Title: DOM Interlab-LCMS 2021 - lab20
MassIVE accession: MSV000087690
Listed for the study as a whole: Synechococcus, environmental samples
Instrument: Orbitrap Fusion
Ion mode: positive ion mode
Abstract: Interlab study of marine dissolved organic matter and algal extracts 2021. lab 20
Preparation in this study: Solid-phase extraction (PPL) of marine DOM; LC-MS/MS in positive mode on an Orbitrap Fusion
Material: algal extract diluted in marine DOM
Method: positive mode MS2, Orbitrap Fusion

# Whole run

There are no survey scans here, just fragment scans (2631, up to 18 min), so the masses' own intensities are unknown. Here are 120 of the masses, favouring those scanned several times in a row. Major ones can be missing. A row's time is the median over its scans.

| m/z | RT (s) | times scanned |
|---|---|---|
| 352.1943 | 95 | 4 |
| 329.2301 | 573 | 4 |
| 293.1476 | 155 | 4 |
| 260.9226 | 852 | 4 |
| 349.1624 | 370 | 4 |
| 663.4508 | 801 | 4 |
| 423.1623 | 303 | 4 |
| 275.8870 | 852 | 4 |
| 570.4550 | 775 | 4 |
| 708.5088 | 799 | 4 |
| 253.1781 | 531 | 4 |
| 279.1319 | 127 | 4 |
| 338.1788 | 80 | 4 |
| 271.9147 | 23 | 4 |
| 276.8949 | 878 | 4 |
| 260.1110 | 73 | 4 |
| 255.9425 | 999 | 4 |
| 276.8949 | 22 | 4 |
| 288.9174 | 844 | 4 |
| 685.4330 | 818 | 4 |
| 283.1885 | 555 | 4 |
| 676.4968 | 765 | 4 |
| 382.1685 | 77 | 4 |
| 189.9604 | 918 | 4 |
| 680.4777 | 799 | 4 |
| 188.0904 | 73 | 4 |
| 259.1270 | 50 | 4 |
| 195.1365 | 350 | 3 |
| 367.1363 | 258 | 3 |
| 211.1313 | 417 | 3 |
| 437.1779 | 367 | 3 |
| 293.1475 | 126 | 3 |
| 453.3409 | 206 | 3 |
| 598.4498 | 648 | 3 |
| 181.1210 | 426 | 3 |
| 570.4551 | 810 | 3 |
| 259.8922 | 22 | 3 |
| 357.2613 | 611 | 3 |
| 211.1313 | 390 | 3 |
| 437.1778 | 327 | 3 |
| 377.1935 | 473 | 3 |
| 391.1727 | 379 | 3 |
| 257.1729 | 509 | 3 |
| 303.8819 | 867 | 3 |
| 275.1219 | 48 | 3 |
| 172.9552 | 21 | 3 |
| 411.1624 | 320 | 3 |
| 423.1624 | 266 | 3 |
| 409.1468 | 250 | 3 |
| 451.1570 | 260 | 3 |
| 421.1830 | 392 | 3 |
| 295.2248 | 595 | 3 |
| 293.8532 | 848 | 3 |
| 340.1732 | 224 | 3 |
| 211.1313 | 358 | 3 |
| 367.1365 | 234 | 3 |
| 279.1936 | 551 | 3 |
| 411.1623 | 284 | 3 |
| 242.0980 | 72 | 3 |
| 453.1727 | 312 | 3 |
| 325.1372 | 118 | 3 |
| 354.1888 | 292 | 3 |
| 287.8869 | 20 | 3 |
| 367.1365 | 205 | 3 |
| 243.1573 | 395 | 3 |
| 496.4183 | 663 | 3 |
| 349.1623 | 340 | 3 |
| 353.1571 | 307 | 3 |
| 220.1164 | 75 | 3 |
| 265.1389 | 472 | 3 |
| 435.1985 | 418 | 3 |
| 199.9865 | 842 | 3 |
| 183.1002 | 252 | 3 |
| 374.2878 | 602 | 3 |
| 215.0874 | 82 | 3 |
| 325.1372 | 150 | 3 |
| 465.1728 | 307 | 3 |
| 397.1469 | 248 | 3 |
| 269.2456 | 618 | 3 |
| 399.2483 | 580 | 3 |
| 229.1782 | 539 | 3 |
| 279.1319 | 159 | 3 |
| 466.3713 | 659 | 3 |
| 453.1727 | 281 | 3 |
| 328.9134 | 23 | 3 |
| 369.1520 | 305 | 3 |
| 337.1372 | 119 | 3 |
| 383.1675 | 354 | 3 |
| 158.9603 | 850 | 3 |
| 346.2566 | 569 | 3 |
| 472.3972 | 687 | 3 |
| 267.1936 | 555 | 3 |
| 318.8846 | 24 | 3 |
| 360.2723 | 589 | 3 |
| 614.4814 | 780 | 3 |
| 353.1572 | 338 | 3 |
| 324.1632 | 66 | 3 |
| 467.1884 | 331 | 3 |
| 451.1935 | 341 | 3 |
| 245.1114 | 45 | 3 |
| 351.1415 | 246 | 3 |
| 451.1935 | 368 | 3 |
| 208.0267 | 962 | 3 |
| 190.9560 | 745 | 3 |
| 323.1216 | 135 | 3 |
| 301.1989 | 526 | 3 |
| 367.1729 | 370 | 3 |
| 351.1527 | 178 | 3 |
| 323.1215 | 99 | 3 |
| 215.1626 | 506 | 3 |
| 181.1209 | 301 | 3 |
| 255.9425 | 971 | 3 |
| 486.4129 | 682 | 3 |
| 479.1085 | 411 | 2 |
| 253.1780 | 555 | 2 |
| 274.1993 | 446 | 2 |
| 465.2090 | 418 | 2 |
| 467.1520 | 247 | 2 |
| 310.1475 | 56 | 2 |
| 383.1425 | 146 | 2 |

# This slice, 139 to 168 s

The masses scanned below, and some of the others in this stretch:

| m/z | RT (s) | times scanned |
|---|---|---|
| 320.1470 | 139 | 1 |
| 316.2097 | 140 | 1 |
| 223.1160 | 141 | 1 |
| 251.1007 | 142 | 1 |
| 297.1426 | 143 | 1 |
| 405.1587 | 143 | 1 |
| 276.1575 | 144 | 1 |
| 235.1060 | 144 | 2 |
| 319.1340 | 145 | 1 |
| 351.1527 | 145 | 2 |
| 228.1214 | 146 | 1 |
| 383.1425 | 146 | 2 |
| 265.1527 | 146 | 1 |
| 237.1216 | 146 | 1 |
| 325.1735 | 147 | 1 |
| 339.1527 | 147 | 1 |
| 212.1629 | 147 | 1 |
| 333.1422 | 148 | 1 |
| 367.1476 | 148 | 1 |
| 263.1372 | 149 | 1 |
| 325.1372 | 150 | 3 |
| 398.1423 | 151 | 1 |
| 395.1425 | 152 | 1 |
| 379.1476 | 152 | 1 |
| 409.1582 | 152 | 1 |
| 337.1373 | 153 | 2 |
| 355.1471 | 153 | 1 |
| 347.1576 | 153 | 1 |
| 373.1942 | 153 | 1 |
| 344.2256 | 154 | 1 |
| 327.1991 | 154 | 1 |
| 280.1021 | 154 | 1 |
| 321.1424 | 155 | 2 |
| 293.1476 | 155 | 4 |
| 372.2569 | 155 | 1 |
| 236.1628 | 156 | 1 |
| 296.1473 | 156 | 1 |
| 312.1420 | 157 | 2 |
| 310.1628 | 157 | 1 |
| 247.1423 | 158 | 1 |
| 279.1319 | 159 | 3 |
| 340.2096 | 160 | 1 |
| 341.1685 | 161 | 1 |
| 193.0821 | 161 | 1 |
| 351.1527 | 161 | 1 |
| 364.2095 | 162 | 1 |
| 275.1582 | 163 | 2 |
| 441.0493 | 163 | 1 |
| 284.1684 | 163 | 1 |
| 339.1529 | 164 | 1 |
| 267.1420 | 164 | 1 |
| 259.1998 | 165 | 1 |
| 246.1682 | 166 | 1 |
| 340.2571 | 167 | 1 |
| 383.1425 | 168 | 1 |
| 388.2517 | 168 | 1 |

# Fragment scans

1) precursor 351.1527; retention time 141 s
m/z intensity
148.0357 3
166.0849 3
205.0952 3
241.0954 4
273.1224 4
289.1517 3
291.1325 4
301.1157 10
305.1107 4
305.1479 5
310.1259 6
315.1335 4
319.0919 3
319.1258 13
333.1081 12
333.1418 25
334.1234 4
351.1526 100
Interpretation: Best ion formula, uncertain: C17H23N2O6+. Estimated probability 0.85.
Assigned peaks: m/z 351.1526 C17H23N2O6+ (precursor); m/z 333.1418 C17H21N2O5+ (H2O lost); m/z 319.1258 C16H19N2O5+ (CH4O lost); m/z 310.1259 C15H20NO6+ (C2H3N lost); m/z 305.1479 C16H21N2O4+ (CH2O2 lost); m/z 305.1107 C15H17N2O5+ (C2H6O lost); m/z 301.1157 C16H17N2O4+; m/z 291.1325 C15H19N2O4+ (C2H4O2 lost); m/z 289.1517 C16H21N2O3+ (CH2O3 lost); m/z 241.0954 C14H13N2O2+; m/z 205.0952 C11H13N2O2+; m/z 166.0849 C9H12NO2+

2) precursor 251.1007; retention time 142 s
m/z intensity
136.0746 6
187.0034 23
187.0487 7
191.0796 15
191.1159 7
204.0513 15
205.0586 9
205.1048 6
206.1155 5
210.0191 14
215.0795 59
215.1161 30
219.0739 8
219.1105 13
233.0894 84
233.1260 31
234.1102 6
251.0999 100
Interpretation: Best ion formula, uncertain: C12H15N2O4+. Estimated probability 0.82.
Assigned peaks: m/z 251.0999 C12H15N2O4+ (precursor); m/z 233.0894 C12H13N2O3+ (H2O lost); m/z 219.0739 C11H11N2O3+ (CH4O lost); m/z 215.0795 C12H11N2O2+ (2 H2O lost); m/z 205.0586 C10H9N2O3+ (C2H6O lost); m/z 204.0513 C10H8N2O3+•; m/z 191.0796 C10H11N2O2+ (C2H4O2 lost); m/z 187.0487 C10H7N2O2+; m/z 136.0746 C8H10NO+

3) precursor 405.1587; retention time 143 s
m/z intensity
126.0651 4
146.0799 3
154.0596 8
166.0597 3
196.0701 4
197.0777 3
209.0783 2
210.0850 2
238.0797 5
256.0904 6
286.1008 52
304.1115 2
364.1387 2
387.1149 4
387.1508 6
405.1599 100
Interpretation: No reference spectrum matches. Tentative formulas, best first: C15H25N4O9+, score 0.64. If right, neutral C15H24N4O9, [M+H]+. Under C15H25N4O9+: fragments: 286.1008 C11H16N3O6+, 256.0904 C10H14N3O5+, 238.0797 C10H12N3O4+, 196.0701 C8H10N3O3+, 166.0597 C7H8N3O2+, 154.0596 C6H8N3O2+, 146.0799 C6H12NO3+, 126.0651 C5H8N3O+.

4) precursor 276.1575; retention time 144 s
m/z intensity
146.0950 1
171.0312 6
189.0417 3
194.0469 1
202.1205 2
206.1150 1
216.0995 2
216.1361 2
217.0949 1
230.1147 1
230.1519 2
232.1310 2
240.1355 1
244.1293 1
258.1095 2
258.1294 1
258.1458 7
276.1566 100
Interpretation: Likely formula C16H21NO3 ([M+H]+, ion C16H22NO3+). Estimated probability 0.80.
Assigned peaks: m/z 276.1566 C16H22NO3+ (precursor); m/z 258.1458 C16H20NO2+ (H2O lost); m/z 240.1355 C16H18NO+ (2 H2O lost); m/z 232.1310 C14H18NO2+ (C2H4O lost); m/z 230.1519 C15H20NO+ (CH2O2 lost); m/z 230.1147 C14H16NO2+ (C2H6O lost); m/z 216.1361 C14H18NO+ (C2H4O2 lost); m/z 216.0995 C13H14NO2+ (C3H8O lost); m/z 206.1150 C12H16NO2+ (C4H6O lost); m/z 202.1205 C13H16NO+ (C3H6O2 lost); m/z 146.0950 C10H12N+
Candidates for C16H21NO3 [M+H]+, with the chance of each: 0.29 Annotine, CC12CC34C5CCCN3CC=CC4(O)C1CC5OC2=O; 0.71 none of these

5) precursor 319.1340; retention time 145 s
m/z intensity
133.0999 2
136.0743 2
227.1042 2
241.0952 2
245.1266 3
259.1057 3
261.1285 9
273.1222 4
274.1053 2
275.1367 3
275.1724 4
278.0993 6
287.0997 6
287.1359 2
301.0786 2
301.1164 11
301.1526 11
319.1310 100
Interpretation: Probably not a sample metabolite as such: calcium adduct ion, CaC12H27N2O3S+. Estimated probability 0.62.

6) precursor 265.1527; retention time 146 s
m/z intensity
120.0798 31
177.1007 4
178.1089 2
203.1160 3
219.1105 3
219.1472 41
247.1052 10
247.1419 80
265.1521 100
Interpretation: Likely formula C14H20N2O3 ([M+H]+, ion C14H21N2O3+). Estimated probability 0.96. Class: Carboxylic acids and derivatives.
Assigned peaks: m/z 265.1521 C14H21N2O3+ (precursor); m/z 247.1419 C14H19N2O2+ (H2O lost); m/z 219.1472 C13H19N2O+ (CH2O2 lost); m/z 177.1007 C10H13N2O+ (C4H8O2 lost); m/z 120.0798 C8H10N+

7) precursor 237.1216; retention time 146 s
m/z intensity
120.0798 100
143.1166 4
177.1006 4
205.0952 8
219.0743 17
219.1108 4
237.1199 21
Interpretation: Composition C12H17N2O3+; not identified further. Estimated probability 1.00. Class: Carboxylic acids and derivatives.
Assigned peaks: m/z 237.1199 C12H17N2O3+ (precursor); m/z 205.0952 C11H13N2O2+ (CH4O lost); m/z 120.0798 C8H10N+

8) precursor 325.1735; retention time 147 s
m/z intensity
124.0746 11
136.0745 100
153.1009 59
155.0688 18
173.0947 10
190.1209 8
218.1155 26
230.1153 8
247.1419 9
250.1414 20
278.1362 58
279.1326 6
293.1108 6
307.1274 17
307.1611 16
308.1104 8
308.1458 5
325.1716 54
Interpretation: Composition C16H25N2O5+; not identified further. Estimated probability 0.98.
Assigned peaks: m/z 325.1716 C16H25N2O5+ (precursor); m/z 308.1458 C16H22NO5+ (NH3 lost); m/z 279.1326 C14H19N2O4+ (C2H6O lost); m/z 278.1362 C15H20NO4+ (CH5NO lost); m/z 250.1414 C14H20NO3+ (C2H5NO2 lost); m/z 247.1419 C14H19N2O2+ (C2H6O3 lost); m/z 230.1153 C14H16NO2+; m/z 218.1155 C13H16NO2+; m/z 190.1209 C12H16NO+; m/z 173.0947 C12H13O+; m/z 155.0688 C8H11O3+; m/z 153.1009 C8H13N2O+; m/z 136.0745 C8H10NO+; m/z 124.0746 C7H10NO+

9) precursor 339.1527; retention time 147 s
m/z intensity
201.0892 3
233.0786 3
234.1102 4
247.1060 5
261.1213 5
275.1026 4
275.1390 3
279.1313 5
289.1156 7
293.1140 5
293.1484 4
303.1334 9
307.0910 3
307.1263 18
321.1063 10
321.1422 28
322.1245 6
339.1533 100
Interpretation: Composition C16H23N2O6+; not identified further. Estimated probability 0.99.
Assigned peaks: m/z 339.1533 C16H23N2O6+ (precursor); m/z 321.1422 C16H21N2O5+ (H2O lost); m/z 307.1263 C15H19N2O5+ (CH4O lost); m/z 289.1156 C15H17N2O4+; m/z 279.1313 C14H19N2O4+ (C2H4O2 lost); m/z 261.1213 C14H17N2O3+ (C2H6O3 lost); m/z 247.1060 C13H15N2O3+ (C3H8O3 lost); m/z 234.1102 C13H16NO3+; m/z 233.0786 C13H13O4+; m/z 201.0892 C13H13O2+

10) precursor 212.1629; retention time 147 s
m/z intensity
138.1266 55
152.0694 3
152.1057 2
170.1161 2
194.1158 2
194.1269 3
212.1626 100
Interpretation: Composition C12H22NO2+; not identified further. Estimated probability 1.00.
Assigned peaks: m/z 212.1626 C12H22NO2+ (precursor); m/z 138.1266 C9H16N+ (C3H6O2 lost)

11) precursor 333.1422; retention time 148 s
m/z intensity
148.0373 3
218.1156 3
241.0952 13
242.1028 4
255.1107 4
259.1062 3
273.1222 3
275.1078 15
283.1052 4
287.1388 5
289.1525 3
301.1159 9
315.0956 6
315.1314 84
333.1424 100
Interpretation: Composition C17H21N2O5+; not identified further. Estimated probability 1.00.
Assigned peaks: m/z 333.1424 C17H21N2O5+ (precursor); m/z 315.1314 C17H19N2O4+ (H2O lost); m/z 301.1159 C16H17N2O4+ (CH4O lost); m/z 283.1052 C16H15N2O3+; m/z 255.1107 C15H15N2O2+ (C2H6O3 lost); m/z 241.0952 C14H13N2O2+ (C3H8O3 lost)

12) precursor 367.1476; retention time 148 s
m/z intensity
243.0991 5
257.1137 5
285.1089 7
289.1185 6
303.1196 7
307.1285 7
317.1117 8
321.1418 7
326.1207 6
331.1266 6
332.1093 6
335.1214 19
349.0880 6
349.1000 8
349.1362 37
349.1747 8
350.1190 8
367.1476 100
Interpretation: Best ion formula, uncertain: C17H23N2O7+. Estimated probability 0.68.
Assigned peaks: m/z 367.1476 C17H23N2O7+ (precursor); m/z 349.1362 C17H21N2O6+ (H2O lost); m/z 335.1214 C16H19N2O6+ (CH4O lost); m/z 332.1093 C17H18NO6+ (H2O + NH3 lost); m/z 331.1266 C17H19N2O5+ (2 H2O lost); m/z 326.1207 C15H20NO7+ (C2H3N lost); m/z 321.1418 C16H21N2O5+ (CH2O2 lost); m/z 243.0991 C15H15O3+

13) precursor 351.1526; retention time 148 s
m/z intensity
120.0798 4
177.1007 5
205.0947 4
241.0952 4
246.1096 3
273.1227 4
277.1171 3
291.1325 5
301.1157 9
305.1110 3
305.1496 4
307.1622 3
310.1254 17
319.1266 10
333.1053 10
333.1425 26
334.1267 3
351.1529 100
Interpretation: Best ion formula, uncertain: C17H23N2O6+. Estimated probability 0.78.
Assigned peaks: m/z 351.1529 C17H23N2O6+ (precursor); m/z 334.1267 C17H20NO6+ (NH3 lost); m/z 333.1425 C17H21N2O5+ (H2O lost); m/z 319.1266 C16H19N2O5+ (CH4O lost); m/z 310.1254 C15H20NO6+ (C2H3N lost); m/z 307.1622 C16H23N2O4+ (CO2 lost); m/z 305.1110 C15H17N2O5+ (C2H6O lost); m/z 301.1157 C16H17N2O4+; m/z 291.1325 C15H19N2O4+ (C2H4O2 lost); m/z 246.1096 C14H16NO3+; m/z 241.0952 C14H13N2O2+; m/z 205.0947 C11H13N2O2+; m/z 177.1007 C10H13N2O+; m/z 120.0798 C8H10N+

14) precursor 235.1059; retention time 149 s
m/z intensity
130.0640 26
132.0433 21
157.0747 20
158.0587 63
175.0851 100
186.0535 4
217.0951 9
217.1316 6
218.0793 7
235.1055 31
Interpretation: Likely formula C12H14N2O3 ([M+H]+, ion C12H15N2O3+). Estimated probability 0.93.
Assigned peaks: m/z 235.1055 C12H15N2O3+ (precursor); m/z 218.0793 C12H12NO3+ (NH3 lost); m/z 217.0951 C12H13N2O2+ (H2O lost); m/z 175.0851 C10H11N2O+ (C2H4O2 lost); m/z 158.0587 C10H8NO+ (C2H7NO2 lost); m/z 157.0747 C10H9N2+ (C2H6O3 lost); m/z 132.0433 C8H6NO+; m/z 130.0640 C9H8N+
Candidates for C12H14N2O3 [M+H]+, with the chance of each: 0.15 COC(=O)C(N)CC1C(=O)Nc2ccccc21 (in silico); 0.05 COC(=O)CC1c2ccccc2NC(=O)C1N; 0.05 COC(=O)C1CC2c3ccccc3NOC2N1; 0.05 COC(=O)C1CC2(O)c3ccccc3NC2N1; 0.70 none of these

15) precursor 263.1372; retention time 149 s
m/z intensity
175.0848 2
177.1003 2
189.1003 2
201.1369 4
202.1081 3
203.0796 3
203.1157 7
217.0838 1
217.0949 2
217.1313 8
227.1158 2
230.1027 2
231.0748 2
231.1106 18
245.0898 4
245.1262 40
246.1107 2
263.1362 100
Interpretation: Composition C14H19N2O3+; not identified further. Estimated probability 1.00.
Assigned peaks: m/z 263.1362 C14H19N2O3+ (precursor); m/z 245.1262 C14H17N2O2+ (H2O lost); m/z 231.1106 C13H15N2O2+ (CH4O lost); m/z 227.1158 C14H15N2O+ (2 H2O lost); m/z 217.1313 C13H17N2O+ (CH2O2 lost); m/z 217.0949 C12H13N2O2+ (C2H6O lost); m/z 203.1157 C12H15N2O+ (C2H4O2 lost); m/z 203.0796 C11H11N2O2+ (C3H8O lost); m/z 201.1369 C13H17N2+ (CH2O3 lost); m/z 189.1003 C11H13N2O+ (C3H6O2 lost); m/z 177.1003 C10H13N2O+ (C4H6O2 lost); m/z 175.0848 C10H11N2O+ (C4H8O2 lost)

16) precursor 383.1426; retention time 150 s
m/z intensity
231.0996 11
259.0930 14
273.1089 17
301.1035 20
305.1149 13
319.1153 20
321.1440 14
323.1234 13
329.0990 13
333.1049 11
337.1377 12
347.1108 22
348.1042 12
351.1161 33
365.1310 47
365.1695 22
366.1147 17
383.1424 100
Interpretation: Likely formula C17H22N2O8 ([M+H]+, ion C17H23N2O8+). A better scan would help confirm this. Estimated probability 0.80.
Assigned peaks: m/z 383.1424 C17H23N2O8+ (precursor); m/z 366.1147 C17H20NO8+ (NH3 lost); m/z 365.1310 C17H21N2O7+ (H2O lost); m/z 351.1161 C16H19N2O7+ (CH4O lost); m/z 348.1042 C17H18NO7+ (H2O + NH3 lost); m/z 337.1377 C16H21N2O6+ (CH2O2 lost); m/z 333.1049 C16H17N2O6+; m/z 273.1089 C16H17O4+; m/z 231.0996 C14H15O3+

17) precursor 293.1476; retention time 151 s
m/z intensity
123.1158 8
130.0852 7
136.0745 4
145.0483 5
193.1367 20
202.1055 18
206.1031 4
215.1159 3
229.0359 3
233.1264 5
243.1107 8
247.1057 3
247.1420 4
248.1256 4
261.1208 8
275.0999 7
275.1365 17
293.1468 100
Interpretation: Best ion formula, uncertain: C15H21N2O4+. Possibly formed in the source. Estimated probability 0.84.
Assigned peaks: m/z 293.1468 C15H21N2O4+ (precursor); m/z 275.1365 C15H19N2O3+ (H2O lost); m/z 261.1208 C14H17N2O3+ (CH4O lost); m/z 248.1256 C14H18NO3+ (CH3NO lost); m/z 247.1420 C14H19N2O2+ (CH2O2 lost); m/z 247.1057 C13H15N2O3+ (C2H6O lost); m/z 243.1107 C14H15N2O2+; m/z 233.1264 C13H17N2O2+ (C2H4O2 lost); m/z 215.1159 C13H15N2O+ (C2H6O3 lost); m/z 206.1031 C11H14N2O2+•; m/z 202.1055 C9H16NO4+ (C6H5N lost); m/z 145.0483 C6H9O4+; m/z 136.0745 C8H10NO+; m/z 130.0852 C6H12NO2+; m/z 123.1158 C9H15+

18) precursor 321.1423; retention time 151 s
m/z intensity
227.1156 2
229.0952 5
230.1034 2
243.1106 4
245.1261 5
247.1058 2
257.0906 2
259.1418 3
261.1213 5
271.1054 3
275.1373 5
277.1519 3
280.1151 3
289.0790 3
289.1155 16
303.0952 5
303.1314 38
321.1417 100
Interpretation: Composition C16H21N2O5+; not identified further. Estimated probability 1.00.
Assigned peaks: m/z 321.1417 C16H21N2O5+ (precursor); m/z 303.1314 C16H19N2O4+ (H2O lost); m/z 289.1155 C15H17N2O4+ (CH4O lost); m/z 280.1151 C14H18NO5+ (C2H3N lost); m/z 277.1519 C15H21N2O3+ (CO2 lost); m/z 275.1373 C15H19N2O3+ (CH2O2 lost); m/z 271.1054 C15H15N2O3+; m/z 261.1213 C14H17N2O3+ (C2H4O2 lost); m/z 259.1418 C15H19N2O2+ (CH2O3 lost); m/z 257.0906 C14H13N2O3+; m/z 247.1058 C13H15N2O3+ (C3H6O2 lost); m/z 245.1261 C14H17N2O2+ (C2H4O3 lost); m/z 243.1106 C14H15N2O2+ (C2H6O3 lost); m/z 229.0952 C13H13N2O2+ (C3H8O3 lost); m/z 227.1156 C14H15N2O+ (C2H6O4 lost)

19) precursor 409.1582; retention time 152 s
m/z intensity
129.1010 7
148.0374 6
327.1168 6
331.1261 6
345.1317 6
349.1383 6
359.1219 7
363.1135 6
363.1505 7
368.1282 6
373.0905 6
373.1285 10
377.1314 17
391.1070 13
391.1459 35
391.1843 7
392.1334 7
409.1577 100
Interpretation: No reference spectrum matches. No formula scored well. Precursor loses H2O to 391.1459, CH4O to 377.1314. Small ions: 129.1010 C6H13N2O+.

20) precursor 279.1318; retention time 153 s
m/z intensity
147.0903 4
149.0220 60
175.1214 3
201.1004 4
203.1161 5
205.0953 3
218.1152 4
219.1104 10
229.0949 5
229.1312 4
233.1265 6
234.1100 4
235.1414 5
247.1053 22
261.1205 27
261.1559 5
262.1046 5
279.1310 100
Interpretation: Composition C14H19N2O4+; not identified further. A better scan would help confirm this. Estimated probability 0.91.
Assigned peaks: m/z 279.1310 C14H19N2O4+ (precursor); m/z 262.1046 C14H16NO4+ (NH3 lost); m/z 261.1205 C14H17N2O3+ (H2O lost); m/z 247.1053 C13H15N2O3+ (CH4O lost); m/z 235.1414 C13H19N2O2+ (CO2 lost); m/z 234.1100 C13H16NO3+ (CH3NO lost); m/z 233.1265 C13H17N2O2+ (CH2O2 lost); m/z 229.0949 C13H13N2O2+; m/z 219.1104 C12H15N2O2+ (C2H4O2 lost); m/z 218.1152 C13H16NO2+ (CH3NO2 lost); m/z 205.0953 C11H13N2O2+ (C3H6O2 lost); m/z 203.1161 C12H15N2O+ (C2H4O3 lost); m/z 201.1004 C12H13N2O+ (C2H6O3 lost); m/z 175.1214 C11H15N2+; m/z 149.0220 C8H5O3+; m/z 147.0903 C9H11N2+

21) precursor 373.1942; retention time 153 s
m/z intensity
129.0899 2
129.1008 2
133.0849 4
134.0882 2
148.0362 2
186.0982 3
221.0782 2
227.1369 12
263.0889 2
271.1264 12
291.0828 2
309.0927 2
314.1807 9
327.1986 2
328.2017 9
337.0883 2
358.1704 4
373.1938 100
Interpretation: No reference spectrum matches. No formula scored well. Precursor loses C6H10O4 to 227.1369. Small ions: 133.0849 C6H13O3+, 129.1008 C6H13N2O+, 129.0899 C7H13O2+.

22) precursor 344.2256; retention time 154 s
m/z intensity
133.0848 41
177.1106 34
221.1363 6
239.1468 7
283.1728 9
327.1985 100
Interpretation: [M+NH4]+ of C14H30O8: heptaethylene glycol, OCCOCCOCCOCCOCCOCCOCCO. Estimated probability 0.98. Class: Organooxygen compounds.
Assigned peaks: m/z 327.1985 C14H31O8+ (NH3 lost); m/z 283.1728 C12H27O7+ (piece *OCCOCCOCCOCCOCCOCCO); m/z 239.1468 C10H23O6+ (piece *OCCOCCOCCOCCOCCO); m/z 177.1106 C8H17O4+ (piece *CCOCCOCCOCCO); m/z 133.0848 C6H13O3+ (piece *CCOCCOCCO)
Candidates for C14H30O8 [M+NH4]+, with the chance of each: 0.98 heptaethylene glycol, OCCOCCOCCOCCOCCOCCOCCO; 0.02 none of these

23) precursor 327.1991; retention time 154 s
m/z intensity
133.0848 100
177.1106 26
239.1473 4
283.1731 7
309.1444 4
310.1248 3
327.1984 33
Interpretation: Comes out with scan 22, and the two masses fit one molecule, C14H30O8, as [M+NH4]+ there and [M+H]+ here. Likely heptaethylene glycol, OCCOCCOCCOCCOCCOCCOCCO (C14H30O8, [M+H]+). Estimated probability 0.88. Class: Organooxygen compounds.
Assigned peaks: m/z 327.1984 C14H31O8+ (precursor); m/z 283.1731 C12H27O7+ (C2H4O lost); m/z 239.1473 C10H23O6+ (piece *OCCOCCOCCOCCOCCO); m/z 177.1106 C8H17O4+ (piece *CCOCCOCCOCCO); m/z 133.0848 C6H13O3+ (piece *CCOCCOCCO)
Candidates for C14H30O8 [M+H]+, with the chance of each: 0.88 heptaethylene glycol, OCCOCCOCCOCCOCCOCCOCCO; 0.12 none of these

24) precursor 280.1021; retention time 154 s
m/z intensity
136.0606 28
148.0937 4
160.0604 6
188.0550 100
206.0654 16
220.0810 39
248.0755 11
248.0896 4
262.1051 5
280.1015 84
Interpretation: Likely formula C11H13N5O4 ([M+H]+, ion C11H14N5O4+). Estimated probability 0.97. Class: Carboxylic acids and derivatives.
Assigned peaks: m/z 280.1015 C11H14N5O4+ (precursor); m/z 248.0755 C10H10N5O3+ (CH4O lost); m/z 220.0810 C9H10N5O2+ (C2H4O2 lost); m/z 206.0654 C8H8N5O2+ (C3H6O2 lost); m/z 188.0550 C8H6N5O+ (C3H8O3 lost); m/z 160.0604 C7H6N5+; m/z 136.0606 C5H6N5+
Candidates for C11H13N5O4 [M+H]+, with the chance of each: 0.17 COC(=O)CC(Nc1ncnc2nc[nH]c12)C(=O)OC (in silico); 0.83 none of these

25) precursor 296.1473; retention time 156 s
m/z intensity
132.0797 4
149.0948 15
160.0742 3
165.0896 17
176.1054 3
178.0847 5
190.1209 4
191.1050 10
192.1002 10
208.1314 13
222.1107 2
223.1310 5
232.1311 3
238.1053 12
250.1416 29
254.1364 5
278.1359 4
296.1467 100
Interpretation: Likely formula C15H21NO5 ([M+H]+, ion C15H22NO5+). Estimated probability 0.88.
Assigned peaks: m/z 296.1467 C15H22NO5+ (precursor); m/z 278.1359 C15H20NO4+ (H2O lost); m/z 254.1364 C13H20NO4+ (C2H2O lost); m/z 250.1416 C14H20NO3+ (CH2O2 lost); m/z 238.1053 C12H16NO4+ (C3H6O lost); m/z 232.1311 C14H18NO2+ (CH2O2 + H2O lost); m/z 223.1310 C13H19O3+ (C2H3NO2 lost); m/z 222.1107 C12H16NO3+ (C3H6O2 lost); m/z 208.1314 C12H18NO2+ (C3H4O3 lost); m/z 192.1002 C11H14NO2+; m/z 191.1050 C12H15O2+; m/z 190.1209 C12H16NO+; m/z 178.0847 C10H12NO2+; m/z 176.1054 C11H14NO+; m/z 165.0896 C10H13O2+; m/z 160.0742 C10H10NO+; m/z 149.0948 C10H13O+; m/z 132.0797 C9H10N+

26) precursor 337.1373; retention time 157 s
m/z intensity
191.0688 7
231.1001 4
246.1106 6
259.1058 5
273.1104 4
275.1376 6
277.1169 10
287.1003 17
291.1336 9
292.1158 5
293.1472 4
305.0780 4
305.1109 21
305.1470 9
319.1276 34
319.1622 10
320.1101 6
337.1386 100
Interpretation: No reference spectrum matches. No formula scored well. Precursor loses NH3 to 320.1101, CH4O to 305.1109, CH3NO to 292.1158, C2H4O2 to 277.1169.

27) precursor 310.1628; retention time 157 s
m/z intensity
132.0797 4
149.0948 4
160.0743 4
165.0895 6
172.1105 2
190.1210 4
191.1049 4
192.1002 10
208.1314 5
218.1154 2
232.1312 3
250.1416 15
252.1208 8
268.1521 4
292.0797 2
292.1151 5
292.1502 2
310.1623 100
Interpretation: Composition C16H24NO5+; not identified further. Estimated probability 0.99.
Assigned peaks: m/z 310.1623 C16H24NO5+ (precursor); m/z 268.1521 C14H22NO4+ (C2H2O lost); m/z 252.1208 C13H18NO4+ (C3H6O lost); m/z 250.1416 C14H20NO3+ (C2H4O2 lost); m/z 232.1312 C14H18NO2+ (C2H6O3 lost); m/z 218.1154 C13H16NO2+ (C3H8O3 lost); m/z 208.1314 C12H18NO2+; m/z 192.1002 C11H14NO2+; m/z 191.1049 C12H15O2+; m/z 190.1210 C12H16NO+; m/z 172.1105 C12H14N+; m/z 165.0895 C10H13O2+; m/z 160.0743 C10H10NO+; m/z 149.0948 C10H13O+; m/z 132.0797 C9H10N+

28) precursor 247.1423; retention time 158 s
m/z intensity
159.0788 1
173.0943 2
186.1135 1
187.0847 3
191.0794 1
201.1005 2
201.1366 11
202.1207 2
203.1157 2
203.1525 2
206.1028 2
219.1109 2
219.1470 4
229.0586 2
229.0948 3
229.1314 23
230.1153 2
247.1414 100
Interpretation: Composition C14H19N2O2+; not identified further. Estimated probability 0.99.
Assigned peaks: m/z 247.1414 C14H19N2O2+ (precursor); m/z 230.1153 C14H16NO2+ (NH3 lost); m/z 229.1314 C14H17N2O+ (H2O lost); m/z 219.1470 C13H19N2O+ (CO lost); m/z 219.1109 C12H15N2O2+ (C2H4 lost); m/z 203.1525 C13H19N2+ (CO2 lost); m/z 203.1157 C12H15N2O+ (C2H4O lost); m/z 202.1207 C13H16NO+ (CH3NO lost); m/z 201.1366 C13H17N2+ (CH2O2 lost); m/z 201.1005 C12H13N2O+ (C2H6O lost); m/z 191.0794 C10H11N2O2+ (C4H8 lost); m/z 187.0847 C11H11N2O+ (C3H8O lost); m/z 173.0943 C12H13O+ (C2H6N2O lost); m/z 159.0788 C11H11O+ (C3H8N2O lost)

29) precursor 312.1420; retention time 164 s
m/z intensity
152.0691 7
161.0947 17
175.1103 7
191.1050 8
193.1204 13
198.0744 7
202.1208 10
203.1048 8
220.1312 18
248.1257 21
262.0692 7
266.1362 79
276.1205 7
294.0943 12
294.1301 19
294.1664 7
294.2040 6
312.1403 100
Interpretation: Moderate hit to 3-Pyrrolidineacetic acid, 2-carboxy-4-[(1Z,3E,5R)-5-carboxy-1-methyl-1,3-hexadien-1-yl]-, (2S,3S,4S)-, CC(=CC=CC(C)C(=O)O)C1CNC(C(=O)O)C1CC(=O)O; C15H21NO6 as [M+H]+. The formula is firmer than the structure. Belongs to Organic acids and derivatives > Carboxylic acids and derivatives.
Assigned peaks: m/z 312.1403 C15H22NO6+ (precursor); m/z 294.1301 C15H20NO5+ (H2O lost); m/z 276.1205 C15H18NO4+ (2 H2O lost); m/z 266.1362 C14H20NO4+ (CH2O2 lost); m/z 248.1257 C14H18NO3+ (CH2O2 + H2O lost); m/z 220.1312 C13H18NO2+ (C2H4O4 lost); m/z 203.1048 C13H15O2+; m/z 202.1208 C13H16NO+; m/z 198.0744 C9H12NO4+; m/z 193.1204 C12H17O2+; m/z 191.1050 C12H15O2+; m/z 175.1103 C12H15O+; m/z 161.0947 C11H13O+; m/z 152.0691 C8H10NO2+

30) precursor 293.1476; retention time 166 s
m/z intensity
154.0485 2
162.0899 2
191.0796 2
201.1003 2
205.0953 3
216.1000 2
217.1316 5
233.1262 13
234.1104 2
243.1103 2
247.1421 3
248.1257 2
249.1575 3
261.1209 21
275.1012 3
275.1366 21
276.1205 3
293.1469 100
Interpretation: Composition C15H21N2O4+; not identified further. A better scan would help confirm this. Estimated probability 0.97.
Assigned peaks: m/z 293.1469 C15H21N2O4+ (precursor); m/z 276.1205 C15H18NO4+ (NH3 lost); m/z 275.1366 C15H19N2O3+ (H2O lost); m/z 261.1209 C14H17N2O3+ (CH4O lost); m/z 249.1575 C14H21N2O2+ (CO2 lost); m/z 248.1257 C14H18NO3+ (CH3NO lost); m/z 247.1421 C14H19N2O2+ (CH2O2 lost); m/z 243.1103 C14H15N2O2+; m/z 234.1104 C13H16NO3+ (C2H5NO lost); m/z 233.1262 C13H17N2O2+ (C2H4O2 lost); m/z 217.1316 C13H17N2O+ (C2H4O3 lost); m/z 216.1000 C13H14NO2+ (C2H7NO2 lost); m/z 205.0953 C11H13N2O2+ (C4H8O2 lost); m/z 201.1003 C12H13N2O+ (C3H8O3 lost); m/z 191.0796 C10H11N2O2+; m/z 162.0899 C10H12NO+; m/z 154.0485 C7H8NO3+

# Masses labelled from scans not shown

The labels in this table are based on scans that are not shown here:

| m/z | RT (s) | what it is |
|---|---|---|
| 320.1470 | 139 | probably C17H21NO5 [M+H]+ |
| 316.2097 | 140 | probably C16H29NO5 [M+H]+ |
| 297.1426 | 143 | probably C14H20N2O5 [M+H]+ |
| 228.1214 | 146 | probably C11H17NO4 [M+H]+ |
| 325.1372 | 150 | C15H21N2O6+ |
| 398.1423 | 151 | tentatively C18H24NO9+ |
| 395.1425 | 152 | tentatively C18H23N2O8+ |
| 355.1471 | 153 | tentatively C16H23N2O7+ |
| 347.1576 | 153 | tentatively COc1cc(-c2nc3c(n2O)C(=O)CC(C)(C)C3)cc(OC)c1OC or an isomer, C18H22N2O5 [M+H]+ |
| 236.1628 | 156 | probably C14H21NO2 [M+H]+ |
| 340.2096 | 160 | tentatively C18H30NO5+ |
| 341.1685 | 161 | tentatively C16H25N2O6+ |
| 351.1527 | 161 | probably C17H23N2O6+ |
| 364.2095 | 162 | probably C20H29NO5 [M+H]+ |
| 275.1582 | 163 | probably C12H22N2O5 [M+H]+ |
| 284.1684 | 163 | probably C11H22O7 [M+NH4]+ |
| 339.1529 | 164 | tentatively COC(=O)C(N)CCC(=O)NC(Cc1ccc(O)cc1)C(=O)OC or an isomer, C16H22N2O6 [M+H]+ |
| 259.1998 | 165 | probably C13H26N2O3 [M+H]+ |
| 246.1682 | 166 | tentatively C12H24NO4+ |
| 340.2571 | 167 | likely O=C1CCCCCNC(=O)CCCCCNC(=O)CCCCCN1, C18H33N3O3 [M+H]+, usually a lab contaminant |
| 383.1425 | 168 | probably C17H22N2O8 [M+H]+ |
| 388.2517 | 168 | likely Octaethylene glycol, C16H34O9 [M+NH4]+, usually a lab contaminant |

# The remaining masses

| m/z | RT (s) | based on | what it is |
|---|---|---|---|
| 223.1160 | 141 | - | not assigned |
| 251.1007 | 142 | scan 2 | tentatively C12H15N2O4+ |
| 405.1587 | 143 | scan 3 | not assigned |
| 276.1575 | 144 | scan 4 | probably C16H21NO3 [M+H]+ |
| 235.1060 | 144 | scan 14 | probably C12H14N2O3 [M+H]+ |
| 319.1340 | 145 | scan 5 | probably a calcium adduct ion |
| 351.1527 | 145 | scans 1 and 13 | tentatively C17H23N2O6+ |
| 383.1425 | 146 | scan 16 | probably C17H22N2O8 [M+H]+ |
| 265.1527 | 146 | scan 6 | probably C14H20N2O3 [M+H]+ |
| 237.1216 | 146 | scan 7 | C12H17N2O3+ |
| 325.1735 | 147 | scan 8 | C16H25N2O5+ |
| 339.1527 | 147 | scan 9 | C16H23N2O6+ |
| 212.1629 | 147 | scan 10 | C12H22NO2+ |
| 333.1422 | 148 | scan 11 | C17H21N2O5+ |
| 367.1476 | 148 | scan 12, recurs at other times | tentatively C17H23N2O7+ (perhaps background, or a peak's tail) |
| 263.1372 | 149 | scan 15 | C14H19N2O3+ |
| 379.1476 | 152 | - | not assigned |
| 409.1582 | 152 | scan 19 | not assigned |
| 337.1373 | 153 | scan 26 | not assigned |
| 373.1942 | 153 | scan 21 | not assigned |
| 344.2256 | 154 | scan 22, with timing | probably [M+NH4]+ of the molecule that gives 327.1991 (likely heptaethylene glycol), usually a lab contaminant |
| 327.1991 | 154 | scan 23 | likely heptaethylene glycol, C14H30O8 [M+H]+, usually a lab contaminant |
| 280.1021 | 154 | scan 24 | probably C11H13N5O4 [M+H]+ |
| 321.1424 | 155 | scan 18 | C16H21N2O5+ |
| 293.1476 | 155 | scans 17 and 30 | tentatively C15H21N2O4+ |
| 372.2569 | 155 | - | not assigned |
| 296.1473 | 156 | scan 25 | probably C15H21NO5 [M+H]+ |
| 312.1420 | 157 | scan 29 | tentatively 3-Pyrrolidineacetic acid, 2-carboxy-4-[(1Z,3E,5R)-5-carboxy-1-methyl-1,3-hexadien-1-yl]-, (2S,3S,4S)- or an isomer, C15H21NO6 [M+H]+ |
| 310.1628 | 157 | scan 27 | C16H24NO5+ |
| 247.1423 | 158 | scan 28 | C14H19N2O2+ |
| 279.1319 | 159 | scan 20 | probably C14H19N2O4+ |
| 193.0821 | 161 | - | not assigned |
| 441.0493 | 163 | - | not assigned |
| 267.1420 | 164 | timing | probably [M+H]+ of the molecule that gives 284.1684 (C11H22O7) |

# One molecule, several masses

- At 154 s, 2 masses probably come from one molecule, likely heptaethylene glycol (C14H30O8), usually a lab contaminant: 327.1991 [M+H]+ and 344.2256 [M+NH4]+.
- At 163 s, 2 masses probably come from one molecule, C11H22O7: 284.1684 [M+NH4]+ and 267.1420 [M+H]+.